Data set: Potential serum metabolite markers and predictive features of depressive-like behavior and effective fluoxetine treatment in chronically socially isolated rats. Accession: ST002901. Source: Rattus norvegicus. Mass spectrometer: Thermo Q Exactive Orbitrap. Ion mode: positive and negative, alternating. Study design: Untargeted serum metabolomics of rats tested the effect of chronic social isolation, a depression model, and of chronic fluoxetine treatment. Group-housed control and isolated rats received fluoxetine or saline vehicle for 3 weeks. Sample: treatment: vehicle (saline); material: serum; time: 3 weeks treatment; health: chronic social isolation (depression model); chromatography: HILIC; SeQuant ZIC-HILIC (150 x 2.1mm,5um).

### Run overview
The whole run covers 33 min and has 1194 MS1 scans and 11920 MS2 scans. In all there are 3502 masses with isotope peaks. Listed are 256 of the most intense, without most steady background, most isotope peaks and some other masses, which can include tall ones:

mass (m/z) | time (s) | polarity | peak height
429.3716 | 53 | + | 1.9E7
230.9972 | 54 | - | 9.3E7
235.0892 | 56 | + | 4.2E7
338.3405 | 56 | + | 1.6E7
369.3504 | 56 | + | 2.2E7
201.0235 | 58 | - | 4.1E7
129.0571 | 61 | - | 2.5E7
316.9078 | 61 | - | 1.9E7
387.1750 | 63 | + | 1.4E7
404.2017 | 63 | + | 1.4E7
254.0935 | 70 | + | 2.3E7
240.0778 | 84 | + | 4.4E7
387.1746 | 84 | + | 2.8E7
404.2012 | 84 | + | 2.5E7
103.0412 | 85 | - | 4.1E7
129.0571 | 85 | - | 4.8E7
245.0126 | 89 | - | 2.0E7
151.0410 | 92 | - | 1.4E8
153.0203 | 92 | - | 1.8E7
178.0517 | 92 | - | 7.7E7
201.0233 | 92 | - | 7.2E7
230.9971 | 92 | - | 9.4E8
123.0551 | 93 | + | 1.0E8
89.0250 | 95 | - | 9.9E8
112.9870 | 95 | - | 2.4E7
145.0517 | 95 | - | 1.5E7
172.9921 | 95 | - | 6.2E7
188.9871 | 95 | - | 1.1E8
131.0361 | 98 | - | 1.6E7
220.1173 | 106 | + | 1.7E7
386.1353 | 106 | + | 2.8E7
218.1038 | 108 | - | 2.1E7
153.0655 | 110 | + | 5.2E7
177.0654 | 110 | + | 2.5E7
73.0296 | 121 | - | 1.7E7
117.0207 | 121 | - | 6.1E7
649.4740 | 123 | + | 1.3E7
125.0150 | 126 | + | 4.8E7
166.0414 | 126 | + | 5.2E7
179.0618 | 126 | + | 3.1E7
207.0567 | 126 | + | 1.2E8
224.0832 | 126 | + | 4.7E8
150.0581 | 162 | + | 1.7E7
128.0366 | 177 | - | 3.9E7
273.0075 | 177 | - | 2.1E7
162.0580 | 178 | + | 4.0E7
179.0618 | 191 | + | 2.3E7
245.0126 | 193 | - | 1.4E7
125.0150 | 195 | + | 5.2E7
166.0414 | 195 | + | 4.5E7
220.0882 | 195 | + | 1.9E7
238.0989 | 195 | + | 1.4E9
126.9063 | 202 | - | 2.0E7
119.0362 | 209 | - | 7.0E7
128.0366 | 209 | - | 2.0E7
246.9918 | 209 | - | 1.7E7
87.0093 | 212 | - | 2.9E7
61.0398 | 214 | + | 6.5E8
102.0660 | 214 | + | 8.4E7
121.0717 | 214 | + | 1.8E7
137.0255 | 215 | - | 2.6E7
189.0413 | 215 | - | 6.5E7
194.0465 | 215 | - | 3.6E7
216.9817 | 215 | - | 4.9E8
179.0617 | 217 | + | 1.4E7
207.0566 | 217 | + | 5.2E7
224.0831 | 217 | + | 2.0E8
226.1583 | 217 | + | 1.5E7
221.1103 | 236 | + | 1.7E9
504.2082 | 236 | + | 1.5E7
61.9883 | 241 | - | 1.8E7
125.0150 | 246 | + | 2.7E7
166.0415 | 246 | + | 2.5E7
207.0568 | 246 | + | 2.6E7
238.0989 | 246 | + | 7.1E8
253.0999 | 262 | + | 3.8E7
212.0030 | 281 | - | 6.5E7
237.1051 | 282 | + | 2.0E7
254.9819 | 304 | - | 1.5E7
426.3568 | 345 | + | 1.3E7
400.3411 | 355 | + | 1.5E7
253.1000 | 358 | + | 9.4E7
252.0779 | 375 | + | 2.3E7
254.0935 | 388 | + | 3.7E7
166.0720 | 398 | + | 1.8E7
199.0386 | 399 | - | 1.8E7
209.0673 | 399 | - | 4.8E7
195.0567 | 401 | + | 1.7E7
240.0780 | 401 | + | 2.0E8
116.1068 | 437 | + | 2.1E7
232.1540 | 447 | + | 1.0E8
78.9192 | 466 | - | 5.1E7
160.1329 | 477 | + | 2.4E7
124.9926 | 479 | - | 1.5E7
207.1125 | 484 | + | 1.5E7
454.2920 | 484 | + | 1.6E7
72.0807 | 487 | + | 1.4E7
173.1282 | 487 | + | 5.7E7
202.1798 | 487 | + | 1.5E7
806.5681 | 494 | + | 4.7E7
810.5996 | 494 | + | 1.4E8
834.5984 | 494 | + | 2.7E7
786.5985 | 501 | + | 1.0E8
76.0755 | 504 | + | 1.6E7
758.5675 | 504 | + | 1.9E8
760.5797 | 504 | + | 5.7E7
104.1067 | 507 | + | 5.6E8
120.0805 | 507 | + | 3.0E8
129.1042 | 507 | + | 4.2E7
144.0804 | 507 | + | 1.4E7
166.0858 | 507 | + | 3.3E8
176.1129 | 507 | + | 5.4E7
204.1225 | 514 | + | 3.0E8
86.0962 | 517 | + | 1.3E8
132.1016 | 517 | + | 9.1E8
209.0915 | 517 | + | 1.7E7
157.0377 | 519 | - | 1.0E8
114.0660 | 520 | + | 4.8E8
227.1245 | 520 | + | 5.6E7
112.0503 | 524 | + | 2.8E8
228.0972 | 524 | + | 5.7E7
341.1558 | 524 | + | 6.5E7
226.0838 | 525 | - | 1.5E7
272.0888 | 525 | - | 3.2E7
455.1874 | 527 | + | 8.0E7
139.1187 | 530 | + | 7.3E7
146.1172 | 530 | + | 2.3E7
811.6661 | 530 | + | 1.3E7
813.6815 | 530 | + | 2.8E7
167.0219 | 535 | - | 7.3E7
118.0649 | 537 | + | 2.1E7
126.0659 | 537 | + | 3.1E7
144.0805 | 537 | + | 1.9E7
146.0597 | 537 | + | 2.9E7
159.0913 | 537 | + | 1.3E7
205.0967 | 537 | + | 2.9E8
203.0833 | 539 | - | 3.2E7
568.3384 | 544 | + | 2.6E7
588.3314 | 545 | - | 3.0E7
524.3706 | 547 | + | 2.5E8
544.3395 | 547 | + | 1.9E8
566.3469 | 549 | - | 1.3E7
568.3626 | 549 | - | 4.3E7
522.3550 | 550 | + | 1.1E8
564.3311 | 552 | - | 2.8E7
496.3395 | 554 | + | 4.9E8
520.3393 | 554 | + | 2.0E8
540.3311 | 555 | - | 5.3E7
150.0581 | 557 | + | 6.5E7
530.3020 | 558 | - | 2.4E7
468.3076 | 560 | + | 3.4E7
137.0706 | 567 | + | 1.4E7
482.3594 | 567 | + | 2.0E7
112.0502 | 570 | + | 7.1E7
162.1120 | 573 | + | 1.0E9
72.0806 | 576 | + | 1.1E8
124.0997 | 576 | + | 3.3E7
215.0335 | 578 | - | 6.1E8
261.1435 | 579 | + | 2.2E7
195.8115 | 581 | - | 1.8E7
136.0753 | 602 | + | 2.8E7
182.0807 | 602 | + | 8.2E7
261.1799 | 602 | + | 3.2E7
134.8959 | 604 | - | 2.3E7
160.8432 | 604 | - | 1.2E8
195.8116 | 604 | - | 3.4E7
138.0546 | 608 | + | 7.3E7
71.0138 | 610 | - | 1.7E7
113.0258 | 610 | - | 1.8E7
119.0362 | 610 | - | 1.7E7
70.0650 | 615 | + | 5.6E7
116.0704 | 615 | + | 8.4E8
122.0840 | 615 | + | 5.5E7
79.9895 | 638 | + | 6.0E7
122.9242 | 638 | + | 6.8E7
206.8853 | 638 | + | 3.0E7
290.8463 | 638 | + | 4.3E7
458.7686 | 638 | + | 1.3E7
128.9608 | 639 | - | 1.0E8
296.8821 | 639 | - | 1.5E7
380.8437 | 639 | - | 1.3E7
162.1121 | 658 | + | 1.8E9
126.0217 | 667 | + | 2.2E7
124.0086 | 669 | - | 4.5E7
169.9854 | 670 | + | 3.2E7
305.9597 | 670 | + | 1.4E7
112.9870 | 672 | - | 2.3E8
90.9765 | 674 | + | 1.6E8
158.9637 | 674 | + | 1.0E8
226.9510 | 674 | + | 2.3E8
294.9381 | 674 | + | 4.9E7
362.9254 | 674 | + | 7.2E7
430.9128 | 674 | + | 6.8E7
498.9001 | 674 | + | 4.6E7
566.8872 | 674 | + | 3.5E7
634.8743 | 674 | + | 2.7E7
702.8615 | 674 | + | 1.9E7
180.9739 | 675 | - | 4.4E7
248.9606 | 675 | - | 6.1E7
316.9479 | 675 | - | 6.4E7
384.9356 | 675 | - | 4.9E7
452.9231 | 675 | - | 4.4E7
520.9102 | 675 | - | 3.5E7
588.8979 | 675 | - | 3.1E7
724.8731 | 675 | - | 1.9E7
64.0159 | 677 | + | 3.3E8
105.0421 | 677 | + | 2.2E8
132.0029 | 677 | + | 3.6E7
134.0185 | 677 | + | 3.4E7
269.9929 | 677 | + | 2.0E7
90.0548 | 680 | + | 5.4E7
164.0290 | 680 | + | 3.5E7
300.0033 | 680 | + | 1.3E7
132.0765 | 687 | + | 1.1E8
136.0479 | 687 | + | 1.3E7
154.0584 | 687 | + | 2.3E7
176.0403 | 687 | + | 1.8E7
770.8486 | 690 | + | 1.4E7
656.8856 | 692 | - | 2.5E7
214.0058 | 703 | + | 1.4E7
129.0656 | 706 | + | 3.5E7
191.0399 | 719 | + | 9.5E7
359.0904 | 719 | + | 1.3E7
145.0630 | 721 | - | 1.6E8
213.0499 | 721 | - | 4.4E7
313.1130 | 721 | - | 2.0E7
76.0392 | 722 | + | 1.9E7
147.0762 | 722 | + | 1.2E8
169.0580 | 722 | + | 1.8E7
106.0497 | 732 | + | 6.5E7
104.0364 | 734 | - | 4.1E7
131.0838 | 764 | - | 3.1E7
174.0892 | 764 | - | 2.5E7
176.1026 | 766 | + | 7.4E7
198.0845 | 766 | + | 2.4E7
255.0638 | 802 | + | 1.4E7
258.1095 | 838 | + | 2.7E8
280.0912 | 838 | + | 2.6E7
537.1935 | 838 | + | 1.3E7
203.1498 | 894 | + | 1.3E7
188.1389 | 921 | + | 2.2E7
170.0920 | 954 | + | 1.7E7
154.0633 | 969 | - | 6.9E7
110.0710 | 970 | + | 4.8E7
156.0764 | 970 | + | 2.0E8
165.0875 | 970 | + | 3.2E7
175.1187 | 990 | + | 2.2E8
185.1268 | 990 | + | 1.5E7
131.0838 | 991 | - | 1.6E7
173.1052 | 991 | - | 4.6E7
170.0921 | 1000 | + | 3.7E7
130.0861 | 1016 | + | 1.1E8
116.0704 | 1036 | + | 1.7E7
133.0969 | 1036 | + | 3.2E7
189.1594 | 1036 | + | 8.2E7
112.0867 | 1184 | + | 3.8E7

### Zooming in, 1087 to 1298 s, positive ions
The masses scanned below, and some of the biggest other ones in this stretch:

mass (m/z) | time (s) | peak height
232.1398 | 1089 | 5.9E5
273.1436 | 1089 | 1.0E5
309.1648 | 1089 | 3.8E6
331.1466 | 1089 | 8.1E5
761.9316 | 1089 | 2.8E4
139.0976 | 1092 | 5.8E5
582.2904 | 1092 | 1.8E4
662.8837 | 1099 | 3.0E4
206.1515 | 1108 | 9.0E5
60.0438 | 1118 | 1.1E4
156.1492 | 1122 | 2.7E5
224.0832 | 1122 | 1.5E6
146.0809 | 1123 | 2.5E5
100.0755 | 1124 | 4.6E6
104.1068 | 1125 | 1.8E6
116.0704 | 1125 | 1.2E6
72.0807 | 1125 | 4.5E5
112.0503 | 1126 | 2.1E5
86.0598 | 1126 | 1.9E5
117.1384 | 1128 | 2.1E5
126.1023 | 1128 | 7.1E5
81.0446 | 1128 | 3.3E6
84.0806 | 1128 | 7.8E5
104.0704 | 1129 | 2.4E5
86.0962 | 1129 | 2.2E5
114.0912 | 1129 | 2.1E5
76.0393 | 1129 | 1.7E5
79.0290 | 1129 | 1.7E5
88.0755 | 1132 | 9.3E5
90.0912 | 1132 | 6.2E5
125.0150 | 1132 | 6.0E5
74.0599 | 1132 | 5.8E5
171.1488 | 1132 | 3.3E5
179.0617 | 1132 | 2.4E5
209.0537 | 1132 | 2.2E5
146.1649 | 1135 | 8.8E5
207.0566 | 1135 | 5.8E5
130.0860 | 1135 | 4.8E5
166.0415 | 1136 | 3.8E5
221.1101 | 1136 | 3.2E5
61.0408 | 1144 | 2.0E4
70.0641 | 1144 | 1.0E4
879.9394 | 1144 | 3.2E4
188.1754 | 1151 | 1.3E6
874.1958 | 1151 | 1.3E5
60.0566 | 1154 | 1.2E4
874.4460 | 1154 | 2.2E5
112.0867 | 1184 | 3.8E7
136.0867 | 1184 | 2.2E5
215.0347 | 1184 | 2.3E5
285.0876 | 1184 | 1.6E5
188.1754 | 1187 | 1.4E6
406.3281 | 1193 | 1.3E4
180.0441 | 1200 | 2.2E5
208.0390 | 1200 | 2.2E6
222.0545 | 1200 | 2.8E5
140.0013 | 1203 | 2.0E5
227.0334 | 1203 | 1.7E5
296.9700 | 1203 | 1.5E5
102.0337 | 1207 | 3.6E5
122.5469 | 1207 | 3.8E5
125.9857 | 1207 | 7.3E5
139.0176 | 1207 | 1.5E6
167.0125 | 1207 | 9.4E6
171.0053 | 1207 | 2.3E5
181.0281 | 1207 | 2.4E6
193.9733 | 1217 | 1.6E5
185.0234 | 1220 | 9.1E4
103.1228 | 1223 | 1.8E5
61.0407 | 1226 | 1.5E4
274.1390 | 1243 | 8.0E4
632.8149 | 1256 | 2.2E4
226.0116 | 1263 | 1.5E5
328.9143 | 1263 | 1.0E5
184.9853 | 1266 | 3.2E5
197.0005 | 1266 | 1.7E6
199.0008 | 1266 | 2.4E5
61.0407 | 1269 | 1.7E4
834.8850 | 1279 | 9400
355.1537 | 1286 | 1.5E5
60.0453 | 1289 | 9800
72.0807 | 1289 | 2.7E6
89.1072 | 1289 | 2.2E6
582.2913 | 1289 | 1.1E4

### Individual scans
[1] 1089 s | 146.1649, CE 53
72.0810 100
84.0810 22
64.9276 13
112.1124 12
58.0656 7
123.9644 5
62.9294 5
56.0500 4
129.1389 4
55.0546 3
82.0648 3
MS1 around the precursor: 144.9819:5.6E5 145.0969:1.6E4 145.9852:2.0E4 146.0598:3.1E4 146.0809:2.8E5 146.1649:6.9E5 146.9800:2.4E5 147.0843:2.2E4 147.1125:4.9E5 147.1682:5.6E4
Level 2: spermidine | C7H19N3 | [M+H]+ | NCCCCNCCCN. Compound class: Organonitrogen compounds.
Peaks:
  m/z 72.0810 C4H10N+ (piece *CCCCN)
  m/z 58.0656 C3H8N+ (C4H12N2 lost)

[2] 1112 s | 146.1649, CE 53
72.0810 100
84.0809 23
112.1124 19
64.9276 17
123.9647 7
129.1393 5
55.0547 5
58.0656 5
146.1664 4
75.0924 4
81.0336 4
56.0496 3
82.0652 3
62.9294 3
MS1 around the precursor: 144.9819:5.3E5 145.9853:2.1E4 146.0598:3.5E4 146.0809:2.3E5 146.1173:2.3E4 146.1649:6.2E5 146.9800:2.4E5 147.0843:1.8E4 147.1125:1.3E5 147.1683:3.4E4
Neutral formula C7H19N3 ([M+H]+); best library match spermidine, SMILES NCCCCNCCCN. (Organonitrogen compounds).
Peaks:
  m/z 146.1664 C7H20N3+ precursor
  m/z 129.1393 C7H17N2+ (NH3 lost)
  m/z 75.0924 C3H11N2+ (C4H9N lost)
  m/z 72.0810 C4H10N+ (piece *CCCCN)
  m/z 58.0656 C3H8N+ (C4H12N2 lost)

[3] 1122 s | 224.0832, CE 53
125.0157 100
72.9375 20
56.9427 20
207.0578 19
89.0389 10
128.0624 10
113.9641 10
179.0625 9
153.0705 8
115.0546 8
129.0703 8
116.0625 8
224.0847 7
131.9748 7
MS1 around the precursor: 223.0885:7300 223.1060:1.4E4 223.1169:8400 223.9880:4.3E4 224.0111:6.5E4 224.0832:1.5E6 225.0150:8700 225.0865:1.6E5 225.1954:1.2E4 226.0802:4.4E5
Composition C12H15ClNO+; not identified further. Confidence 1.00. Likely class: Benzene and substituted derivatives.
Peaks:
  m/z 224.0847 C12H15ClNO+ precursor
  m/z 207.0578 C12H12ClO+ (NH3 lost)
  m/z 179.0625 C11H12Cl+ (CH3NO lost)
  m/z 129.0703 C10H9+ (C2H6ClNO lost)
  m/z 125.0157 C7H6Cl+ (C5H9NO lost)
  m/z 115.0546 C9H7+ (C3H8ClNO lost)
  m/z 89.0389 C7H5+ (C5H10ClNO lost)

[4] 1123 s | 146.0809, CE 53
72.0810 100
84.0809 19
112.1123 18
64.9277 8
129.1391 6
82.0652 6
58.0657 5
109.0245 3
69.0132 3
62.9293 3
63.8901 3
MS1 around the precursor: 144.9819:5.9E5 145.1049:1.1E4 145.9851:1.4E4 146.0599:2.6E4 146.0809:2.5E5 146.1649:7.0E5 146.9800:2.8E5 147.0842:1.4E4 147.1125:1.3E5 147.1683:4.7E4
C6H12NO3+; most likely C6H11NO3 as [M+H]+. No structure assigned. Confidence 0.95. Likely class: Carboxylic acids and derivatives.
Peaks:
  m/z 84.0809 C5H10N+ (CH2O3 lost)
  m/z 82.0652 C5H8N+ (CH2O2 + H2O lost)
  m/z 72.0810 C4H10N+ (C2H2O3 lost)
  m/z 58.0657 C3H8N+ (C3H4O3 lost)

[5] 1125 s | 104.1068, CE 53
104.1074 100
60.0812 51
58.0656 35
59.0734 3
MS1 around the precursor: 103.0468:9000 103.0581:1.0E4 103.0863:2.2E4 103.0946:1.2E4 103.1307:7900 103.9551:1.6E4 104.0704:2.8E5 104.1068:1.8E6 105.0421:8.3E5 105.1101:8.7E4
C5H14NO, seen as [M]+; assigned to Choline, C[N+](C)(C)CCO. Confidence 0.92. Likely class: Organonitrogen compounds.
Structure candidates for C5H14NO [M]+, most likely first:
  Choline, C[N+](C)(C)CCO: 92%
  not listed: 8%
Peaks:
  m/z 104.1074 C5H14NO+ precursor
  m/z 60.0812 C3H10N+ protonated trimethylamine
  m/z 58.0656 C3H8N+ dimethyliminium

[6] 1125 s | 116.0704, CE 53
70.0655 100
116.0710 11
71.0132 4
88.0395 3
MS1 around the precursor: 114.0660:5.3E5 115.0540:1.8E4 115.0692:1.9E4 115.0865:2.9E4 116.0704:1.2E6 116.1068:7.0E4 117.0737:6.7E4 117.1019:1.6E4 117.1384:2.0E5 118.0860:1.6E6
Tentatively Proline, O=C(O)C1CCCN1 (C5H9NO2, [M+H]+). Confidence 0.58. Likely class: Carboxylic acids and derivatives.
Structure candidates for C5H9NO2 [M+H]+, most likely first:
  Proline, O=C(O)C1CCCN1: 58%
  not listed: 42%
Peaks:
  m/z 116.0710 C5H10NO2+ precursor
  m/z 70.0655 C4H8N+ (CH2O2 lost)

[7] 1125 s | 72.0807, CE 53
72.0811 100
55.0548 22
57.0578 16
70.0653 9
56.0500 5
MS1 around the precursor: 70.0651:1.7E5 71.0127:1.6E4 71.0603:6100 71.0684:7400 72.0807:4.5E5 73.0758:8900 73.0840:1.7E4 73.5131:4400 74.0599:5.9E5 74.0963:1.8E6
Composition C4H10N+; not identified further. Confidence 1.00.
Peaks:
  m/z 72.0811 C4H10N+ precursor
  m/z 56.0500 C3H6N+ (CH4 lost)
  m/z 55.0548 C4H7+ (NH3 lost)

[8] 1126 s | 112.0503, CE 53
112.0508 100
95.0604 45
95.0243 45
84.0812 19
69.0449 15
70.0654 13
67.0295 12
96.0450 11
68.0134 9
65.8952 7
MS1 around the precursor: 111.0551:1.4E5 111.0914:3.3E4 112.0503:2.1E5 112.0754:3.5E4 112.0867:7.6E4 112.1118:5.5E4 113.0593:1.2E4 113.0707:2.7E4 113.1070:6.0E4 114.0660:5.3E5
Composition C4H6N3O+; not identified further.

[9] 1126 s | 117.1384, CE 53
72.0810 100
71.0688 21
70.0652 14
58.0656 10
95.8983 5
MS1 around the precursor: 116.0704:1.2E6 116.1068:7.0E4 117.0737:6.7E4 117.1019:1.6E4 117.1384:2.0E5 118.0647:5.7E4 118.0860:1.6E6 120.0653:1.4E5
Tentatively Tetramethylethylenediamine, CN(C)CCN(C)C (C6H16N2, [M+H]+). Confidence 0.63. Likely class: Organonitrogen compounds.
Structure candidates for C6H16N2 [M+H]+, most likely first:
  Tetramethylethylenediamine, CN(C)CCN(C)C: 63%
  N,N'-Diethylethylenediamine, CCNCCNCC: 9%
  not listed: 28%
Peaks:
  m/z 72.0810 C4H10N+ (C2H7N lost)
  m/z 58.0656 C3H8N+ (C3H9N lost)

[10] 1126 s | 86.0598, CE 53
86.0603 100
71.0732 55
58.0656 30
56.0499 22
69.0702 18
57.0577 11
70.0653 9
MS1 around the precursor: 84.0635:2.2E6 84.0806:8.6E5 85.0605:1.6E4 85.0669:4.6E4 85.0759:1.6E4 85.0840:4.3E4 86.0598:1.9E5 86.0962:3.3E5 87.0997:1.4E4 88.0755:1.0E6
C4H8NO+; most likely C4H7NO as [M+H]+. No structure assigned. The spectrum may be mixed.

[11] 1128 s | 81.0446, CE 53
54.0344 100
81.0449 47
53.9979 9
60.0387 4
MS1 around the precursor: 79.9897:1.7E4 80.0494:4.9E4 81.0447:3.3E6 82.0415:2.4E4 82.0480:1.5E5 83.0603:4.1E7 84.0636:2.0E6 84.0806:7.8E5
Composition C4H5N2+; not identified further. Confidence 0.99.
Structure candidates for C4H4N2 [M+H]+, most likely first:
  Pyrimidine, c1cncnc1: 7%
  Pyrazine, c1cnccn1: 7%
  not listed: 86%
Peaks:
  m/z 81.0449 C4H5N2+ precursor
  m/z 54.0344 C3H4N+ (HCN lost)

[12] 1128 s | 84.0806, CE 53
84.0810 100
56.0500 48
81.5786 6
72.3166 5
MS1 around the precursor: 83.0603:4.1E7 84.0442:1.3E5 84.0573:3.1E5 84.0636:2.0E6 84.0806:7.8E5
Composition C5H10N+; not identified further. A better scan would help confirm this. Confidence 0.98. The spectrum may be mixed.
Structure candidates for C5H9N [M+H]+, most likely first:
  Pentanenitrile, CCCCC#N: 13%
  2-Methylbutyronitrile, CCC(C)C#N: 5%
  not listed: 82%
Peaks:
  m/z 84.0810 C5H10N+ precursor
  m/z 56.0500 C3H6N+ (C2H4 lost)

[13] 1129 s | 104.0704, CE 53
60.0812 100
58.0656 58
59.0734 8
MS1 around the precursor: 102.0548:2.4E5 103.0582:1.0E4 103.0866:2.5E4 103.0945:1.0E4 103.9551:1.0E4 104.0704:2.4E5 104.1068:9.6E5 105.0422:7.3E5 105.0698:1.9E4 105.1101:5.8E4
C4H10NO2+; most likely C4H9NO2 as [M+H]+. No structure assigned. Confidence 0.74. The spectrum may be mixed.
Peaks:
  m/z 60.0812 C3H10N+ (CO2 lost)
  m/z 58.0656 C3H8N+ (CH2O2 lost)

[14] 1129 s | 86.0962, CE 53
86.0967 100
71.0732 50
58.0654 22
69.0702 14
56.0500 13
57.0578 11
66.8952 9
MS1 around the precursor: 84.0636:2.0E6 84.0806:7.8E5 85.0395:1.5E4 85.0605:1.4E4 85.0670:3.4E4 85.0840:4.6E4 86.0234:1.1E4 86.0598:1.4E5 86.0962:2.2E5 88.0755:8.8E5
Composition C5H12N+; not identified further. Confidence 1.00.
Peaks:
  m/z 86.0967 C5H12N+ precursor
  m/z 69.0702 C5H9+ (NH3 lost)
  m/z 58.0654 C3H8N+ (C2H4 lost)
  m/z 56.0500 C3H6N+ (C2H6 lost)

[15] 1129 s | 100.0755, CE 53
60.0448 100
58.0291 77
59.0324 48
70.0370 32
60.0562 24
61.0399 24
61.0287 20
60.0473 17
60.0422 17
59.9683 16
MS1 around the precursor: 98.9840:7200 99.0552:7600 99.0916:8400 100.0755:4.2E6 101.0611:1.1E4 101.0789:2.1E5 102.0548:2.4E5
Composition C5H10NO+; not identified further. Confidence 0.97.
Peaks:
  m/z 60.0448 C2H6NO+ (C3H4 lost)
  m/z 58.0291 C2H4NO+ (C3H6 lost)

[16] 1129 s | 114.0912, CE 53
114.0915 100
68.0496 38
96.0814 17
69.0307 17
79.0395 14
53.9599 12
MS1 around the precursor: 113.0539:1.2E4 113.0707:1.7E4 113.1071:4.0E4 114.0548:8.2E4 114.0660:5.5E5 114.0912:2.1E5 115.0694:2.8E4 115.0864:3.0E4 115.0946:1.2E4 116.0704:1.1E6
Composition C6H12NO+; not identified further. Confidence 0.98. The spectrum may be mixed.
Peaks:
  m/z 114.0915 C6H12NO+ precursor
  m/z 96.0814 C6H10N+ (H2O lost)
  m/z 68.0496 C4H6N+ (C2H6O lost)

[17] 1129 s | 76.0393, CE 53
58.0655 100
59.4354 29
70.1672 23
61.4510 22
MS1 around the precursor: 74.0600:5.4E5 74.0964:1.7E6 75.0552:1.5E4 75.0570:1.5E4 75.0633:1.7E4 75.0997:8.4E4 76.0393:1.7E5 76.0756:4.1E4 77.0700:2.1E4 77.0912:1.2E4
Composition C2H6NO2+; not identified further. A better scan would help confirm this. Some main peaks are unassigned, so the spectrum may be mixed.

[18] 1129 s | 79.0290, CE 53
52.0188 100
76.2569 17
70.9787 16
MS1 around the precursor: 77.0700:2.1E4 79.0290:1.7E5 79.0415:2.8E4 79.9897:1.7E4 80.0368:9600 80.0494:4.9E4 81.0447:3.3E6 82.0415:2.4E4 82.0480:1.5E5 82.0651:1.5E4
Ion formula probably C4H3N2+. A better scan would help confirm this. Confidence 0.89.
Structure candidates for C4H2N2 [M+H]+, most likely first:
  fumaronitrile, N#CC=CC#N: 10%
  2,6-diazabicyclo[2.2.0]hexa-1(6),2,4-triene, c1nc2ncc1-2: 3%
  not listed: 87%
Peaks:
  m/z 52.0188 C3H2N+ (HCN lost)

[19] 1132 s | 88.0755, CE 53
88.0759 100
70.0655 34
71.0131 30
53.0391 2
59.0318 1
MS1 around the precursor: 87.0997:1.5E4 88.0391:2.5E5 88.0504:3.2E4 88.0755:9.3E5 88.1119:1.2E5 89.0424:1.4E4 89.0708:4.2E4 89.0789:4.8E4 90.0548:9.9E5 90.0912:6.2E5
C4H10NO+; most likely C4H9NO as [M+H]+. No structure assigned. Confidence 0.77.
Structure candidates for C4H9NO [M+H]+, most likely first:
  2-(1-Aziridinyl)ethanol, OCCN1CC1: 33%
  3-aminobut-3-en-2-ol, C=C(N)C(C)O: 8%
  1-aminocyclobutan-1-ol, NC1(O)CCC1: 7%
  not listed: 52%
Peaks:
  m/z 88.0759 C4H10NO+ precursor
  m/z 70.0655 C4H8N+ (H2O lost)
  m/z 53.0391 C4H5+ (H2O + NH3 lost)

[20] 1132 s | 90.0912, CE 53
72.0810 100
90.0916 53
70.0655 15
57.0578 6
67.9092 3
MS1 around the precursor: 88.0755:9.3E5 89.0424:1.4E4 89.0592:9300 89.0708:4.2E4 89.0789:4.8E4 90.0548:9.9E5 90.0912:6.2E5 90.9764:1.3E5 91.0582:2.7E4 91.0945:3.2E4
Tentatively Dimethylethanolamine, CN(C)CCO (C4H11NO, [M+H]+). Confidence 0.58. Likely class: Organonitrogen compounds. The spectrum may be mixed.
Structure candidates for C4H11NO [M+H]+, most likely first:
  Dimethylethanolamine, CN(C)CCO: 58%
  not listed: 42%
Peaks:
  m/z 90.0916 C4H12NO+ precursor
  m/z 72.0810 C4H10N+ (H2O lost)

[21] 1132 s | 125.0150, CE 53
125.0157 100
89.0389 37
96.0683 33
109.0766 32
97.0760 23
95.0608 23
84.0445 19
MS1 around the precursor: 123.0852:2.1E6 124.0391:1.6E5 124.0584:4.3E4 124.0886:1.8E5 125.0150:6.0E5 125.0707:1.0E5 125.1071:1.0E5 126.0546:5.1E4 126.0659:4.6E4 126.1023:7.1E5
Composition C7H6Cl+; not identified further. A better scan would help confirm this.

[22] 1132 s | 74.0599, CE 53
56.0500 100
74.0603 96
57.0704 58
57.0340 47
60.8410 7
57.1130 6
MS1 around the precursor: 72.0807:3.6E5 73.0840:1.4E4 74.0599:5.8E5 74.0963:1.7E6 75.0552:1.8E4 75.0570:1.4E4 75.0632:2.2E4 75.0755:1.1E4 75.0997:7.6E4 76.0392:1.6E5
Tentatively Aminoacetone, CC(=O)CN (C3H7NO, [M+H]+). Confidence 0.51. The spectrum may be mixed.
Structure candidates for C3H7NO [M+H]+, most likely first:
  Aminoacetone, CC(=O)CN: 51%
  not listed: 49%
Peaks:
  m/z 74.0603 C3H8NO+ precursor
  m/z 57.0340 C3H5O+ (NH3 lost)
  m/z 56.0500 C3H6N+ (H2O lost)

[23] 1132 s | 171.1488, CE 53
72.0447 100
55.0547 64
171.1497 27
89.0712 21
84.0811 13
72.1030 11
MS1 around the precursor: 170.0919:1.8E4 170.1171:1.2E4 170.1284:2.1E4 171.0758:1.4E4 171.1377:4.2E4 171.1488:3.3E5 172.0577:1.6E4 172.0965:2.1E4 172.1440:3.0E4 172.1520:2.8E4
C9H19N2O+; most likely C9H18N2O as [M+H]+. No structure assigned. Confidence 0.98.
Peaks:
  m/z 171.1497 C9H19N2O+ precursor
  m/z 89.0712 C3H9N2O+ (C6H10 lost)
  m/z 84.0811 C5H10N+ (C4H9NO lost)
  m/z 72.0447 C3H6NO+ (C6H13N lost)
  m/z 55.0547 C4H7+ (C5H12N2O lost)

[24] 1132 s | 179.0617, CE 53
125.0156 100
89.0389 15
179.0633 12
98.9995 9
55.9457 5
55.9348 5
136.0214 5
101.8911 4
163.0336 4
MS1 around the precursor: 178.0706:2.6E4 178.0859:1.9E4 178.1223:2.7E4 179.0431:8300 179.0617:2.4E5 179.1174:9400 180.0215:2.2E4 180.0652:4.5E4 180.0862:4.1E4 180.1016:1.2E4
Ion formula probably C11H12Cl+. Confidence 0.69.
Peaks:
  m/z 179.0633 C11H12Cl+ precursor
  m/z 125.0156 C7H6Cl+ (C4H6 lost)
  m/z 98.9995 C5H4Cl+ (C6H8 lost)
  m/z 89.0389 C7H5+ (C4H7Cl lost)

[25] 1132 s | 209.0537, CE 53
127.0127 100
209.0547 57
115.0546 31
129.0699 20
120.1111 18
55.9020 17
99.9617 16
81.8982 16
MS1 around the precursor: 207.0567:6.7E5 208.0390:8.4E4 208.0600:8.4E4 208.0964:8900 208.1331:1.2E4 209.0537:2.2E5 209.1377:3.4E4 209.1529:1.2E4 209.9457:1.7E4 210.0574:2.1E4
Composition C12H12ClO+; not identified further. What was isolated is the M+2 isotope of that ion.

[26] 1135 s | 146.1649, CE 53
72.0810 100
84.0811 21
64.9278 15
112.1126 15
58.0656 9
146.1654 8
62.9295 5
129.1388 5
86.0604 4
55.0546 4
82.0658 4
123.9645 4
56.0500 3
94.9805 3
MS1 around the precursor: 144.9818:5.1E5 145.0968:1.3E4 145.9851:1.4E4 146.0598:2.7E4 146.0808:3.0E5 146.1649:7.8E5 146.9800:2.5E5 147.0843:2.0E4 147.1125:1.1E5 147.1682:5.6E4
C7H19N3, seen as [M+H]+. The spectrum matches spermidine, NCCCCNCCCN (MSI level 2). Class: Organonitrogen compounds.
Peaks:
  m/z 146.1654 C7H20N3+ precursor
  m/z 72.0810 C4H10N+ (piece *CCCCN)
  m/z 58.0656 C3H8N+ (C4H12N2 lost)

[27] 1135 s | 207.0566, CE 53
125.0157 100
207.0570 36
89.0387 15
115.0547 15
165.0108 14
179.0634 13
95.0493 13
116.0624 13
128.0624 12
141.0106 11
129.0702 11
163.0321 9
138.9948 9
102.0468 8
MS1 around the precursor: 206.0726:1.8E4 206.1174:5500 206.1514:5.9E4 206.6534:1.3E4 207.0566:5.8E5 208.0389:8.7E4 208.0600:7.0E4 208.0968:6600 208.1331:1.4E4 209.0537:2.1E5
Composition C12H12ClO+; not identified further. Confidence 0.99.
Structure candidates for C12H13ClO2 [M+H-H2O]+, most likely first:
  2-(2-chlorophenyl)-2-hydroxycyclohexan-1-one, O=C1CCCCC1(O)c1ccccc1Cl: 15%
  not listed: 85%
Peaks:
  m/z 207.0570 C12H12ClO+ precursor
  m/z 179.0634 C11H12Cl+ (CO lost)
  m/z 165.0108 C9H6ClO+ (C3H6 lost)
  m/z 163.0321 C10H8Cl+ (C2H4O lost)
  m/z 141.0106 C7H6ClO+ (C5H6 lost)
  m/z 138.9948 C7H4ClO+ (C5H8 lost)
  m/z 129.0702 C10H9+ (C2H3ClO lost)
  m/z 128.0624 C10H8+•
  m/z 125.0157 C7H6Cl+ (C5H6O lost)
  m/z 116.0624 C9H8+•
  m/z 115.0547 C9H7+ (C3H5ClO lost)
  m/z 95.0493 C6H7O+ (C6H5Cl lost)
  m/z 89.0387 C7H5+ (C5H7ClO lost)

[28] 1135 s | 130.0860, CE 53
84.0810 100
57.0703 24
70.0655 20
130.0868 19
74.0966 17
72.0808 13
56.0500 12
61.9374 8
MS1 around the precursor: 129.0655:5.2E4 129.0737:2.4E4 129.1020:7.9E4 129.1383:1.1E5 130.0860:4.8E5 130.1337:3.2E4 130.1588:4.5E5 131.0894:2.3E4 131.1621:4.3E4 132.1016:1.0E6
C6H12NO2+; most likely C6H11NO2 as [M+H]+. No structure assigned. Confidence 0.94.
Structure candidates for C6H11NO2 [M+H]+, most likely first:
  Pipecolic acid, O=C(O)C1CCCCN1: 16%
  2-iminohexanoic acid, CCCCC(=N)C(=O)O: 4%
  not listed: 80%
Peaks:
  m/z 130.0868 C6H12NO2+ precursor
  m/z 84.0810 C5H10N+ (CH2O2 lost)
  m/z 74.0966 C4H12N+ (C2O2 lost)
  m/z 72.0808 C4H10N+ (C2H2O2 lost)
  m/z 70.0655 C4H8N+ (C2H4O2 lost)
  m/z 57.0703 C4H9+ (C2H3NO2 lost)
  m/z 56.0500 C3H6N+ (C3H6O2 lost)

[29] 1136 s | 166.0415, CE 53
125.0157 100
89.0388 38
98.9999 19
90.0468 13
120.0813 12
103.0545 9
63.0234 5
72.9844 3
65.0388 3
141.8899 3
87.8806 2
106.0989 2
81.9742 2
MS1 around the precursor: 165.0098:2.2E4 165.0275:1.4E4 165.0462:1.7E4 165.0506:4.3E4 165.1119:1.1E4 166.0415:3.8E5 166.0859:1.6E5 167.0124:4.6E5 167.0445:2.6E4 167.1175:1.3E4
Composition C9H9ClN+; not identified further. Confidence 0.99. Likely class: Benzene and substituted derivatives.
Peaks:
  m/z 125.0157 C7H6Cl+ (C2H3N lost)
  m/z 103.0545 C8H7+ (CH2ClN lost)
  m/z 98.9999 C5H4Cl+ (C4H5N lost)
  m/z 90.0468 C7H6+•
  m/z 89.0388 C7H5+ (C2H4ClN lost)
  m/z 63.0234 C5H3+ (C4H6ClN lost)

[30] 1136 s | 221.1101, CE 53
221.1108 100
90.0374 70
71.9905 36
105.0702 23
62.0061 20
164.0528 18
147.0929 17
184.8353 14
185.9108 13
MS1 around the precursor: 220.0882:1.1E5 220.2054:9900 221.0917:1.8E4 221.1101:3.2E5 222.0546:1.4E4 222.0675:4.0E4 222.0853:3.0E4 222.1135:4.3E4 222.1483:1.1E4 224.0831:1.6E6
[M+H]+ of C12H16N2S: Xylazine, Cc1cccc(C)c1NC1=NCCCS1, or an isomer much like it. Confidence 0.94. Likely class: Benzene and substituted derivatives.
Structure candidates for C12H16N2S [M+H]+, most likely first:
  Xylazine, Cc1cccc(C)c1NC1=NCCCS1: 49%
  not listed: 51%
Peaks:
  m/z 221.1108 C12H17N2S+ precursor
  m/z 164.0528 C9H10NS+ (C3H7N lost)
  m/z 147.0929 C9H11N2+ (C3H6S lost)
  m/z 105.0702 C8H9+ (C4H8N2S lost)
  m/z 90.0374 C3H8NS+ (C9H9N lost)
  m/z 71.9905 C2H2NS+ (C10H15N lost)
  m/z 62.0061 CH4NS+ (C11H13N lost)

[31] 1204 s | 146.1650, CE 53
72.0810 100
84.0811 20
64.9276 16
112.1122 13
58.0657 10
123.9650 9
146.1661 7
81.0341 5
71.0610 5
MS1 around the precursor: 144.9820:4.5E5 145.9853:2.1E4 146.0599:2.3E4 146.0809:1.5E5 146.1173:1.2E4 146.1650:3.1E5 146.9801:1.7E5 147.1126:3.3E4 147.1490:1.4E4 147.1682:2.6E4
[M+H]+ of C7H19N3, probably spermidine, NCCCCNCCCN. Confidence 0.81. Likely class: Organonitrogen compounds.
Structure candidates for C7H19N3 [M+H]+, most likely first:
  spermidine, NCCCCNCCCN: 81%
  not listed: 19%
Peaks:
  m/z 146.1661 C7H20N3+ precursor
  m/z 72.0810 C4H10N+ (piece *CCCCN)
  m/z 71.0610 C3H7N2+
  m/z 58.0657 C3H8N+ (C4H12N2 lost)

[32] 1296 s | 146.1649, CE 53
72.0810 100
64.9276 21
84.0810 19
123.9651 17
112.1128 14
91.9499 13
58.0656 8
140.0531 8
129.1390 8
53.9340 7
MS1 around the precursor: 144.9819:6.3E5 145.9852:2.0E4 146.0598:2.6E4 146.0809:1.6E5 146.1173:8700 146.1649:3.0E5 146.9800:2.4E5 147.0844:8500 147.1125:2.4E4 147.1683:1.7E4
[M+H]+ of C7H19N3, probably spermidine, NCCCCNCCCN. Confidence 0.81. Likely class: Organonitrogen compounds.
Structure candidates for C7H19N3 [M+H]+, most likely first:
  spermidine, NCCCCNCCCN: 81%
  not listed: 19%
Peaks:
  m/z 129.1390 C7H17N2+ (NH3 lost)
  m/z 72.0810 C4H10N+ (piece *CCCCN)
  m/z 58.0656 C3H8N+ (C4H12N2 lost)

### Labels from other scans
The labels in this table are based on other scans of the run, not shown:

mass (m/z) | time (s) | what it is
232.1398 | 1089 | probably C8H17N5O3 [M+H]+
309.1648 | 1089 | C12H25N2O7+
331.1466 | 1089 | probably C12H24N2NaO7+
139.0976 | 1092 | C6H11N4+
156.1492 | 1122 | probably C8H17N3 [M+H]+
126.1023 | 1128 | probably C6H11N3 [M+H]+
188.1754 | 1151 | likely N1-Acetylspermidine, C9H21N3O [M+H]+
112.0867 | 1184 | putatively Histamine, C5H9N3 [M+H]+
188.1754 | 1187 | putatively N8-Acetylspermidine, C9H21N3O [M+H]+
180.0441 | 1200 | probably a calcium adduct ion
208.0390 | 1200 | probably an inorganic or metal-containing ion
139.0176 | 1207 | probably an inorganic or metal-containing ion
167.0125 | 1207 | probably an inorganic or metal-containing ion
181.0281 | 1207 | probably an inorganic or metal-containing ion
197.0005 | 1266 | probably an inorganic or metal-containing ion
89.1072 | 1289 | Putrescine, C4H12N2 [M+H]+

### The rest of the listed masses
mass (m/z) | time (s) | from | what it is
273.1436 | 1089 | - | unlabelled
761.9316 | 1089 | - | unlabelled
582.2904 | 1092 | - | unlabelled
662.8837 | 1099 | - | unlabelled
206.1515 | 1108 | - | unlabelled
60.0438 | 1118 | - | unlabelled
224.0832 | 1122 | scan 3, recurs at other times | C12H15ClNO+ (perhaps background, or a peak's tail)
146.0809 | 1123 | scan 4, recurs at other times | probably C6H11NO3 [M+H]+ (perhaps background, or a peak's tail)
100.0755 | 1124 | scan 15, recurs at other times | C5H10NO+ (perhaps background, or a peak's tail)
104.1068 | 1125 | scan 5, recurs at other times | Choline, C5H14NO [M]+ (perhaps background, or a peak's tail)
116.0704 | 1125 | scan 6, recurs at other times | tentatively Proline, C5H9NO2 [M+H]+ (perhaps background, or a peak's tail)
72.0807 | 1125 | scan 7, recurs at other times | C4H10N+ (perhaps background, or a peak's tail)
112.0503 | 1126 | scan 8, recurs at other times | probably C4H6N3O+ (perhaps background, or a peak's tail)
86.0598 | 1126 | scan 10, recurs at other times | probably C4H7NO [M+H]+ (the spectrum may be mixed) (perhaps background, or a peak's tail)
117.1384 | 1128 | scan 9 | tentatively Tetramethylethylenediamine, C6H16N2 [M+H]+, usually a lab contaminant
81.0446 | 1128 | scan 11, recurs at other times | C4H5N2+ (perhaps background, or a peak's tail)
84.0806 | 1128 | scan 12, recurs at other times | probably C5H10N+ (the spectrum may be mixed) (perhaps background, or a peak's tail)
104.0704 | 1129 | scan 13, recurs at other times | probably C4H9NO2 [M+H]+ (the spectrum may be mixed) (perhaps background, or a peak's tail)
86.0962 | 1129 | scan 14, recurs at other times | C5H12N+ (perhaps background, or a peak's tail)
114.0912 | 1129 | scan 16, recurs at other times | C6H12NO+ (the spectrum may be mixed) (perhaps background, or a peak's tail)
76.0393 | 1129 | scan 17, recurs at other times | probably C2H6NO2+ (the spectrum may be mixed) (perhaps background, or a peak's tail)
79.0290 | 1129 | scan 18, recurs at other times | tentatively C4H3N2+ (perhaps background, or a peak's tail)
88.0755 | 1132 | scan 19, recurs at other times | probably C4H9NO [M+H]+ (perhaps background, or a peak's tail)
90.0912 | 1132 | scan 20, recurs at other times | tentatively Dimethylethanolamine, C4H11NO [M+H]+ (the spectrum may be mixed) (perhaps background, or a peak's tail)
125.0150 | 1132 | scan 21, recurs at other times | probably C7H6Cl+ (perhaps background, or a peak's tail)
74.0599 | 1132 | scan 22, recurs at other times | tentatively Aminoacetone, C3H7NO [M+H]+ (the spectrum may be mixed) (perhaps background, or a peak's tail)
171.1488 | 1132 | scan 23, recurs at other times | probably C9H18N2O [M+H]+ (perhaps background, or a peak's tail)
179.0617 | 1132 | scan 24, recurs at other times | tentatively C11H12Cl+ (perhaps background, or a peak's tail)
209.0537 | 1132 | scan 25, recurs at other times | perhaps an isotope peak of C12H12ClO+ (perhaps background, or a peak's tail)
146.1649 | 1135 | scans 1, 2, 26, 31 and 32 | putatively spermidine, C7H19N3 [M+H]+
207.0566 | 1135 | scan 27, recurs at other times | C12H12ClO+ (perhaps background, or a peak's tail)
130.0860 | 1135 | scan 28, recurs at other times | probably C6H11NO2 [M+H]+ (perhaps background, or a peak's tail)
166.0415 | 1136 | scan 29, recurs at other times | C9H9ClN+ (perhaps background, or a peak's tail)
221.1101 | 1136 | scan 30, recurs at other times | Xylazine or an isomer, C12H16N2S [M+H]+ (perhaps background, or a peak's tail)
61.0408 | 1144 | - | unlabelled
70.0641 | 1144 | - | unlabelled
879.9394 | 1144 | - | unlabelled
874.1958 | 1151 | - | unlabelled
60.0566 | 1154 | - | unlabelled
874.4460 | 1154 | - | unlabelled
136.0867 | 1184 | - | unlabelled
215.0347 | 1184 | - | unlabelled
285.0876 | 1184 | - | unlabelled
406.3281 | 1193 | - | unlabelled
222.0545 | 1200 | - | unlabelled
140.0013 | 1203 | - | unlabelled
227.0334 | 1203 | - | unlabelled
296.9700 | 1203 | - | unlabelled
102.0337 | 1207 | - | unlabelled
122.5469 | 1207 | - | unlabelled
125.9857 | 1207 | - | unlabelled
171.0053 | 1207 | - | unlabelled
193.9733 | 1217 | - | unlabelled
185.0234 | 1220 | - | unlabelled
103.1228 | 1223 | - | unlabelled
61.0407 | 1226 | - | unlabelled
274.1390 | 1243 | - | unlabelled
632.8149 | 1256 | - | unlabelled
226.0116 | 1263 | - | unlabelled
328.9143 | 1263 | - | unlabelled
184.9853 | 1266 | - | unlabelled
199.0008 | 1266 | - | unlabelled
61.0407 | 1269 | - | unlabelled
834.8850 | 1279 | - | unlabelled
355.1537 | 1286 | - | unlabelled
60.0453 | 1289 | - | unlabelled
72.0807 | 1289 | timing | probably [M+H-NH3]+ of the molecule that gives 89.1072 (Putrescine)
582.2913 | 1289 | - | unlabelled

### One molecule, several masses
- At 1289 s, 2 masses probably come from one molecule, Putrescine (C4H12N2): 89.1072 [M+H]+ and 72.0807 [M+H-NH3]+.